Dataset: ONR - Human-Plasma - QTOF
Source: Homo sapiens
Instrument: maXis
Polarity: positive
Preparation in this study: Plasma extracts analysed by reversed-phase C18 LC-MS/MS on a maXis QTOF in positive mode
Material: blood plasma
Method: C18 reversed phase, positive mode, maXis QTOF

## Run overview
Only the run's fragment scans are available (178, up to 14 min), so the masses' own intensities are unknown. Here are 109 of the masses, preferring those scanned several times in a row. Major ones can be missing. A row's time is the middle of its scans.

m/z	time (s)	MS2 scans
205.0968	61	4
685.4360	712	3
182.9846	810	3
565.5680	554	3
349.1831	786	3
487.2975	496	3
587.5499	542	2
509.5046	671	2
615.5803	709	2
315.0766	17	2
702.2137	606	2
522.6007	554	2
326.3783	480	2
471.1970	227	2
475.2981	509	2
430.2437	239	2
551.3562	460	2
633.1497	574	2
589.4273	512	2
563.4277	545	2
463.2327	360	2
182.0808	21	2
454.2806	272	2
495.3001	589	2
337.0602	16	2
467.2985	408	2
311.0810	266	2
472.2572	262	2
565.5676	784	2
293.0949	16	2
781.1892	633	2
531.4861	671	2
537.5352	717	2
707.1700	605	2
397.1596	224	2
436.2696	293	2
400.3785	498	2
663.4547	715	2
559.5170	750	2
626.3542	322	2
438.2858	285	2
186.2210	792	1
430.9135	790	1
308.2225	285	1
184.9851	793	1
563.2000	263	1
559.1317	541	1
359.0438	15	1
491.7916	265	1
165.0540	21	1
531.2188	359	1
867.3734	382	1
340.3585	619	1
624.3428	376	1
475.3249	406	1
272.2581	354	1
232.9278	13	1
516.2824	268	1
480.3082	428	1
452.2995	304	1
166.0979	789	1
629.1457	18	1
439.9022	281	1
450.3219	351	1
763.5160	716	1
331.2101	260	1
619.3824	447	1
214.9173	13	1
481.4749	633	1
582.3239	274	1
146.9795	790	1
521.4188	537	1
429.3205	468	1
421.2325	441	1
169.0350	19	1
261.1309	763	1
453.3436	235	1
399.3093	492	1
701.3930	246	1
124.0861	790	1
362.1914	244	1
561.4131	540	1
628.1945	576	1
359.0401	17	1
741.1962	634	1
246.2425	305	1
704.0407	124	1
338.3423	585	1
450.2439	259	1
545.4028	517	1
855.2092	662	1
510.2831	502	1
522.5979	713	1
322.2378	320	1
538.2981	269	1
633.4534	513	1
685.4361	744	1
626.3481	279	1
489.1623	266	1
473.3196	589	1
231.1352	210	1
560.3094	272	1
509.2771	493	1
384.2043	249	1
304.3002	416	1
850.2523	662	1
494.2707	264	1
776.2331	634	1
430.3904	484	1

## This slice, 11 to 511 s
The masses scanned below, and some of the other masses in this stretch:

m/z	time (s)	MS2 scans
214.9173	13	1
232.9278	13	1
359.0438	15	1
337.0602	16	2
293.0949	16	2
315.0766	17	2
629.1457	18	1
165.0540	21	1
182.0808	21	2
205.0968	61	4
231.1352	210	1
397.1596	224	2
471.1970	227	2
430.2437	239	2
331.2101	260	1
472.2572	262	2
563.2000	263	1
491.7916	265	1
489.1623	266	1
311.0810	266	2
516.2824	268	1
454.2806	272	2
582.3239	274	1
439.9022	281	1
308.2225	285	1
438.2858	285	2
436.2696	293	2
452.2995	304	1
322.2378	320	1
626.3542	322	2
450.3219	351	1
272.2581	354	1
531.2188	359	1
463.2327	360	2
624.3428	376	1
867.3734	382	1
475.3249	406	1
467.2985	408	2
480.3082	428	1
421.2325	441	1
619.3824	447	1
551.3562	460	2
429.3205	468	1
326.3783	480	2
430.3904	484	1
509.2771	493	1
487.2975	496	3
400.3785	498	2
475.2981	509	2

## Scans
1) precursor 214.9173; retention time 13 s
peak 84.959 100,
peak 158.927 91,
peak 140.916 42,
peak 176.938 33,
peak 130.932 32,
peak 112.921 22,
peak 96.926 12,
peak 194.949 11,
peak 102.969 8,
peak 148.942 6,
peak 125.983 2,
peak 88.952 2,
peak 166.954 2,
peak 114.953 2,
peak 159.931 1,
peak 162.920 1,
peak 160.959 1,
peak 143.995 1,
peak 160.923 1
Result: Reads as inorganic or metal-containing ion. Estimated probability 0.80.

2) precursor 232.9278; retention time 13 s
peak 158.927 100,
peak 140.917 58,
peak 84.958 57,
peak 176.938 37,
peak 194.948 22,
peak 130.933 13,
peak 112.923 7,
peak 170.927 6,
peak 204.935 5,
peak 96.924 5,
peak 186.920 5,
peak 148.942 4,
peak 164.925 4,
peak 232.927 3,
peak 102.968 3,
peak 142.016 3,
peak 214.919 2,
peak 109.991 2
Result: Reads as inorganic or metal-containing ion. Estimated probability 0.80.

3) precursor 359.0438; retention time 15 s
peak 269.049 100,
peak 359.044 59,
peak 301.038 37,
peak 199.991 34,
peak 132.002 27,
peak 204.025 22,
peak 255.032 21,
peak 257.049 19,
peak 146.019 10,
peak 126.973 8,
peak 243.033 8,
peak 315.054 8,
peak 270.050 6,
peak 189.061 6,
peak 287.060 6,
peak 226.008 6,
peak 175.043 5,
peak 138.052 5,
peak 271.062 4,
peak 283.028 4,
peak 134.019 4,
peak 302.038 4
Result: Tentatively Uric acid, O=c1[nH]c(=O)c2[nH]c(O)nc2[nH]1 (C5H4N4O3, [2M+Na]+). This ion alone may not settle the call. Estimated probability 0.63.
Fragment ions: 199.991 C3H3N3NaO6+ | 269.049 C8H6N8NaO2+ (loss of C2H2O4) | 287.060 C8H8N8NaO3+ (loss of C2O3) | 301.038 C8H6N8NaO4+ (loss of C2H2O2) | 315.054 C9H8N8NaO4+ (loss of CO2) | 359.044 precursor

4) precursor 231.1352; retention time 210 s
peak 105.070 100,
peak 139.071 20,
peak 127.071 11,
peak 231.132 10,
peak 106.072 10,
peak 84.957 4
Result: Tentatively 2-N-[(2-methylphenyl)methyl]-1,3,5-triazine-2,4,6-triamine, Cc1ccccc1CNc1nc(N)nc(N)n1 (C11H14N6, [M+H]+). Estimated probability 0.51.
Structure candidates for C11H14N6 [M+H]+, most likely first: 2-N-[(2-methylphenyl)methyl]-1,3,5-triazine-2,4,6-triamine, Cc1ccccc1CNc1nc(N)nc(N)n1: 0.51 | 2-N-[(4-methylphenyl)methyl]-1,3,5-triazine-2,4,6-triamine, Cc1ccc(CNc2nc(N)nc(N)n2)cc1: 0.04 | not listed: 0.45

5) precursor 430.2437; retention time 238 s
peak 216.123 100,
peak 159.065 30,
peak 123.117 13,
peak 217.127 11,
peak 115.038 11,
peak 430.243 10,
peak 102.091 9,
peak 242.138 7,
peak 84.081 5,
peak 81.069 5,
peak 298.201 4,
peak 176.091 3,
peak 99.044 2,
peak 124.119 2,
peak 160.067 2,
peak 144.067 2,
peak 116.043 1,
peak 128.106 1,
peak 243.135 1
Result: [M+H]+ of C21H35NO8, probably COC(=O)CCC(=O)OCCN1C(C)(C)CC(OC(=O)CCC(=O)OC)CC1(C)C. Estimated probability 0.78.
Structure candidates for C21H35NO8 [M+H]+, most likely first: COC(=O)CCC(=O)OCCN1C(C)(C)CC(OC(=O)CCC(=O)OC)CC1(C)C: 0.78 | not listed: 0.22
Fragment ions: 81.069 C6H9+ | 84.081 C5H10N+ tetrahydropyridinium (piperidine type) | 102.091 C5H12NO+ | 115.038 C5H7O3+ | 123.117 C9H15+ | 159.065 C7H11O4+ | 216.123 C10H18NO4+ | 242.138 C12H20NO4+ | 298.201 C16H28NO4+ | 430.243 precursor

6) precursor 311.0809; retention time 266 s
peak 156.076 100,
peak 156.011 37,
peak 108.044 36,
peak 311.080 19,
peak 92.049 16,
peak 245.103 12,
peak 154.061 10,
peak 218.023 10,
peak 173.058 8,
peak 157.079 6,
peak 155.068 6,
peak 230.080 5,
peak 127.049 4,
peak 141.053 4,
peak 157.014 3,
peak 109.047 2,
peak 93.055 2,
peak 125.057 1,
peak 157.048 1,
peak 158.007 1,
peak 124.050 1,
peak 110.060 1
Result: [M+H]+ of C12H14N4O4S, probably Sulfadimethoxine, COc1cc(NS(=O)(=O)c2ccc(N)cc2)nc(OC)n1. Estimated probability 0.79.
Structure candidates for C12H14N4O4S [M+H]+, most likely first: Sulfadimethoxine, COc1cc(NS(=O)(=O)c2ccc(N)cc2)nc(OC)n1: 0.79 | sulphamoprine, COc1cc(OC)nc(NS(=O)(=O)c2ccc(N)cc2)n1: 0.09 | Sulfadoxine, COc1ncnc(NS(=O)(=O)c2ccc(N)cc2)c1OC: 0.05 | not listed: 0.07
Fragment ions: 92.049 C6H6N+ | 108.044 C6H6NO+ | 127.049 C5H7N2O2+ | 154.061 C6H8N3O2+ | 156.011 C6H6NO2S+ | 156.076 C6H10N3O2+ | 218.023 C6H8N3O4S+ (loss of C6H7N) | 245.103 C12H13N4O2+ (loss of H2O2S) | 311.080 precursor

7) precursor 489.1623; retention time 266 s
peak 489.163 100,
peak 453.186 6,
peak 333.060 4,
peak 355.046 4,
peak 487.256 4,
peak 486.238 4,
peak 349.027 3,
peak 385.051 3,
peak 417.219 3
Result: Best ion formula, uncertain: C24H31ClNaO7+. A better scan would help confirm this.

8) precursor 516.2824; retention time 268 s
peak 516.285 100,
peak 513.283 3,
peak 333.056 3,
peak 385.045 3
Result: Best ion formula, uncertain: C22H46NO10S+. A better scan would help confirm this.

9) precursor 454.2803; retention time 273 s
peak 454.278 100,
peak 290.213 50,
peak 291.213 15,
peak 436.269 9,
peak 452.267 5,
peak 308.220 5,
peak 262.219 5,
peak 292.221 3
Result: Neutral losses: H2O to 436.269, C6H10O4 to 308.220. No formula scored well. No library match.

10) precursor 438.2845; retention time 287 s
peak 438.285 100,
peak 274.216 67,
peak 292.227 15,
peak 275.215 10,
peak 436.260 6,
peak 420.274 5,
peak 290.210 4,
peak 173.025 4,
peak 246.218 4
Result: Best ion formula, uncertain: C24H40NO6+. Estimated probability 0.57.
Fragment ions: 274.216 C18H28NO+ | 290.210 C18H28NO2+ | 292.227 C18H30NO2+ | 420.274 C24H38NO5+ (loss of H2O) | 438.285 precursor

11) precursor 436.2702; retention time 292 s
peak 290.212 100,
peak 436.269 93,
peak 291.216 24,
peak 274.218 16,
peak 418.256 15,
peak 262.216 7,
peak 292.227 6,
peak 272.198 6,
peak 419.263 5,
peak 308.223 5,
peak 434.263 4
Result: Composition C24H38NO6+; not identified further.

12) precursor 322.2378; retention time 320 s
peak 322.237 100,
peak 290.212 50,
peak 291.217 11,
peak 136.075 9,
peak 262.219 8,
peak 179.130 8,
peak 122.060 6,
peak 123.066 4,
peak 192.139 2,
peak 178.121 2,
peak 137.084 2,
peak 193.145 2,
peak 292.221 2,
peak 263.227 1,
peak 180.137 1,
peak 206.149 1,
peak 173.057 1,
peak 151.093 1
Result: Tentatively methyl 12-(5-hydroxy-6-methyl-2-pyridinyl)dodecanoate, COC(=O)CCCCCCCCCCCc1ccc(O)c(C)n1 or a related isomer (C19H31NO3, [M+H]+). Estimated probability 0.51.
Structure candidates for C19H31NO3 [M+H]+, most likely first: methyl 12-(5-hydroxy-6-methyl-2-pyridinyl)dodecanoate, COC(=O)CCCCCCCCCCCc1ccc(O)c(C)n1: 0.27 | not listed: 0.73
Fragment ions: 122.060 C7H8NO+ | 136.075 C8H10NO+ | 178.121 C11H16NO+ | 179.130 C11H17NO+• | 290.212 C18H28NO2+ (loss of CH4O) | 322.237 precursor

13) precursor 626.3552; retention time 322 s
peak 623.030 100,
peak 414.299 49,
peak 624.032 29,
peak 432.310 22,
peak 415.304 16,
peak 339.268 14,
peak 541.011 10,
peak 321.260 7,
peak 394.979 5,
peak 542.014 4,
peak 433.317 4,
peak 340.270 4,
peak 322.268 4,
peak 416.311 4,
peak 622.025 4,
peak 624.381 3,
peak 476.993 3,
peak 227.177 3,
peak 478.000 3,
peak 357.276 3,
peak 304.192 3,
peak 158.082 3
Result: C32H52NO11+; most likely C32H51NO11 as [M+H]+. No structure assigned. Much of the strong signal is not assigned to this ion.

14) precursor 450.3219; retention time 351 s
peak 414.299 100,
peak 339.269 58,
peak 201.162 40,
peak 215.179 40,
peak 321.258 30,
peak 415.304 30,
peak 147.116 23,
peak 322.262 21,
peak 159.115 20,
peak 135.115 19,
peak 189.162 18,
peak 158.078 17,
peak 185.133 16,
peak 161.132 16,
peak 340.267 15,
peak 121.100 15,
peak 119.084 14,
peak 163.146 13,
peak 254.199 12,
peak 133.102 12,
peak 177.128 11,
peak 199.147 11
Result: [M+H]+ of C26H43NO5, probably Glycoursodeoxycholic acid, CC(CCC(=O)NCC(=O)O)C1CCC2C3C(O)CC4CC(O)CCC4(C)C3CCC12C. Estimated probability 0.83.
Structure candidates for C26H43NO5 [M+H]+, most likely first: Glycoursodeoxycholic acid, CC(CCC(=O)NCC(=O)O)C1CCC2C3C(O)CC4CC(O)CCC4(C)C3CCC12C: 0.83 | glycodeoxycholic acid, CC(CCC(=O)NCC(=O)O)C1CCC2C3CCC4CC(O)CCC4(C)C3CC(O)C12C: 0.03 | not listed: 0.14
Fragment ions: 119.084 C9H11+ | 121.100 C9H13+ | 135.115 C10H15+ | 147.116 C11H15+ | 159.115 C12H15+ | 161.132 C12H17+ | 177.128 C12H17O+ | 185.133 C14H17+ | 189.162 C14H21+ | 199.147 C15H19+ | 201.162 C15H21+ | 215.179 C16H23+ | 322.262 C24H34+• | 414.299 C26H40NO3+ (loss of 2 H2O)

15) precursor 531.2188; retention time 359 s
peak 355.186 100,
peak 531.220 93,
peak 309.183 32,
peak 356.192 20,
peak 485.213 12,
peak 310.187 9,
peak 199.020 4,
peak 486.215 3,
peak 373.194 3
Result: C26H36NaO10+; most likely C26H36O10 as [M+Na]+. No structure assigned. Estimated probability 0.90.
Fragment ions: 199.020 C6H8NaO6+ | 355.186 C20H28NaO4+ | 485.213 C25H34NaO8+ (loss of CH2O2) | 531.220 precursor

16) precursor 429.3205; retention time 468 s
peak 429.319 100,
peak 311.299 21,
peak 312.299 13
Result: Best ion formula, uncertain: C24H45O6+. A better scan would help confirm this.

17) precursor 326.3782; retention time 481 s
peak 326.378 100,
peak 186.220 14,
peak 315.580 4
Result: Composition C22H48N+; not identified further. A better scan would help confirm this. Estimated probability 0.98.
Fragment ions: 186.220 C12H28N+ | 326.378 precursor

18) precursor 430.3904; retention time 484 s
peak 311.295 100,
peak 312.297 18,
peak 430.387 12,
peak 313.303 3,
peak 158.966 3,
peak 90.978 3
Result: Tentatively bis(2-hydroxyethyl)-methyl-(2-octadecanoyloxyethyl)azanium, CCCCCCCCCCCCCCCCCC(=O)OCC[N+](C)(CCO)CCO or a related isomer (C25H52NO4, [M]+). Estimated probability 0.62.
Fragment ions: 311.295 C20H39O2+ | 430.387 precursor

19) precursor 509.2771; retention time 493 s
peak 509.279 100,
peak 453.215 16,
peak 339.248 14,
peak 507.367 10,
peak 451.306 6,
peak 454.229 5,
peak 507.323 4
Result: Best ion formula, uncertain: C29H43NaO4P+. This ion alone may not settle the call.

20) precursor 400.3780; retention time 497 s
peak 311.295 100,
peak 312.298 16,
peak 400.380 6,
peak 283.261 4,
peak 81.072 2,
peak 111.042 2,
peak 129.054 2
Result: Composition C24H50NO3+; not identified further. A better scan would help confirm this. Estimated probability 0.96.
Fragment ions: 311.295 C20H39O2+ (loss of C4H11NO) | 400.380 precursor

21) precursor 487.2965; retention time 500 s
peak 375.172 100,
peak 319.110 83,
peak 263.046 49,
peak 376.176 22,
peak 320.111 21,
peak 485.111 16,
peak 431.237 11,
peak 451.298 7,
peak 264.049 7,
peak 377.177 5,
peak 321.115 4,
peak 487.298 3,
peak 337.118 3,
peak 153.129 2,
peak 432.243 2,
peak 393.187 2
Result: Composition C29H44O4P+; not identified further. A better scan would help confirm this.

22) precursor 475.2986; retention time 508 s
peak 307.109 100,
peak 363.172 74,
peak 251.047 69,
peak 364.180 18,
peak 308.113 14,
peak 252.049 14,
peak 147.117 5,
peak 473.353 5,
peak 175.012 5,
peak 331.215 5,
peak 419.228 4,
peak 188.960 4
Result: C28H44O4P+; most likely C28H43O4P as [M+H]+. No structure assigned. Estimated probability 0.90.
Fragment ions: 147.117 C11H15+ | 307.109 C16H20O4P+ | 363.172 C20H28O4P+ | 364.180 C20H29O4P+•

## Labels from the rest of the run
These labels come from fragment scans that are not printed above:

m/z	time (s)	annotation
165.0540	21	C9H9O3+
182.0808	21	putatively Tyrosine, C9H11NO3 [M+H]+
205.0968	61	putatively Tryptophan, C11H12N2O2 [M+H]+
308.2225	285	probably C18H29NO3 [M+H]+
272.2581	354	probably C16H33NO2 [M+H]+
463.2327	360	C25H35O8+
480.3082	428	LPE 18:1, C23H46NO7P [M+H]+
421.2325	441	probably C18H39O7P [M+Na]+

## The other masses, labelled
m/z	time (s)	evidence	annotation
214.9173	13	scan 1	probably an inorganic or metal-containing ion
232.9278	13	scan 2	probably an inorganic or metal-containing ion
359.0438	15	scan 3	tentatively Uric acid, C5H4N4O3 [2M+Na]+
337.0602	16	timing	probably [2M+H]+ of the molecule that gives 359.0438 (tentatively Uric acid)
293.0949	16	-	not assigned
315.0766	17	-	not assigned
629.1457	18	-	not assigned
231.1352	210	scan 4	tentatively 2-N-[(2-methylphenyl)methyl]-1,3,5-triazine-2,4,6-triamine, C11H14N6 [M+H]+
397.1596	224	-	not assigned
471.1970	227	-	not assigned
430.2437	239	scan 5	likely COC(=O)CCC(=O)OCCN1C(C)(C)CC(OC(=O)CCC(=O)OC)CC1(C)C, C21H35NO8 [M+H]+, usually a lab contaminant
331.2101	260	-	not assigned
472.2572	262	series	probably an ethoxylated polymer, one of a series with steps of C2H4O
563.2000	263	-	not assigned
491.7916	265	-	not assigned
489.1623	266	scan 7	tentatively C24H31ClNaO7+
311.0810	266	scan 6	likely Sulfadimethoxine, C12H14N4O4S [M+H]+, often an added standard
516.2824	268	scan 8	tentatively C22H46NO10S+, in a PEG-type series, so probably a contaminant
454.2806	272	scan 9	not assigned
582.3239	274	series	probably an ethoxylated polymer, one of a series with steps of C2H4O
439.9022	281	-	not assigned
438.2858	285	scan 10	tentatively C24H40NO6+
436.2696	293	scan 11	probably C24H38NO6+
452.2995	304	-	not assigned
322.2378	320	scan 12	tentatively methyl 12-(5-hydroxy-6-methyl-2-pyridinyl)dodecanoate or an isomer, C19H31NO3 [M+H]+
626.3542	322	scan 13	probably C32H51NO11 [M+H]+ (the spectrum may be mixed)
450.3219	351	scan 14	likely Glycoursodeoxycholic acid, C26H43NO5 [M+H]+
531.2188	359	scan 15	probably C26H36O10 [M+Na]+
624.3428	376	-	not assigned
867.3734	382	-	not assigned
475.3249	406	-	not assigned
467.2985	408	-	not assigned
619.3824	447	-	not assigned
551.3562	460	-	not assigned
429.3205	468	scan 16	tentatively C24H45O6+
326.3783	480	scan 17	probably C22H48N+
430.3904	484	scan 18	tentatively bis(2-hydroxyethyl)-methyl-(2-octadecanoyloxyethyl)azanium or an isomer, C25H52NO4 [M]+, usually a lab contaminant
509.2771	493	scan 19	tentatively C29H43NaO4P+
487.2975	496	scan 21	probably C29H44O4P+
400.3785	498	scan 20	probably C24H50NO3+
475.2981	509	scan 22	probably C28H43O4P [M+H]+

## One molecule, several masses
- At 15 s, 2 masses probably come from one molecule, tentatively Uric acid (C5H4N4O3): 359.0438 [2M+Na]+ and 337.0602 [2M+H]+.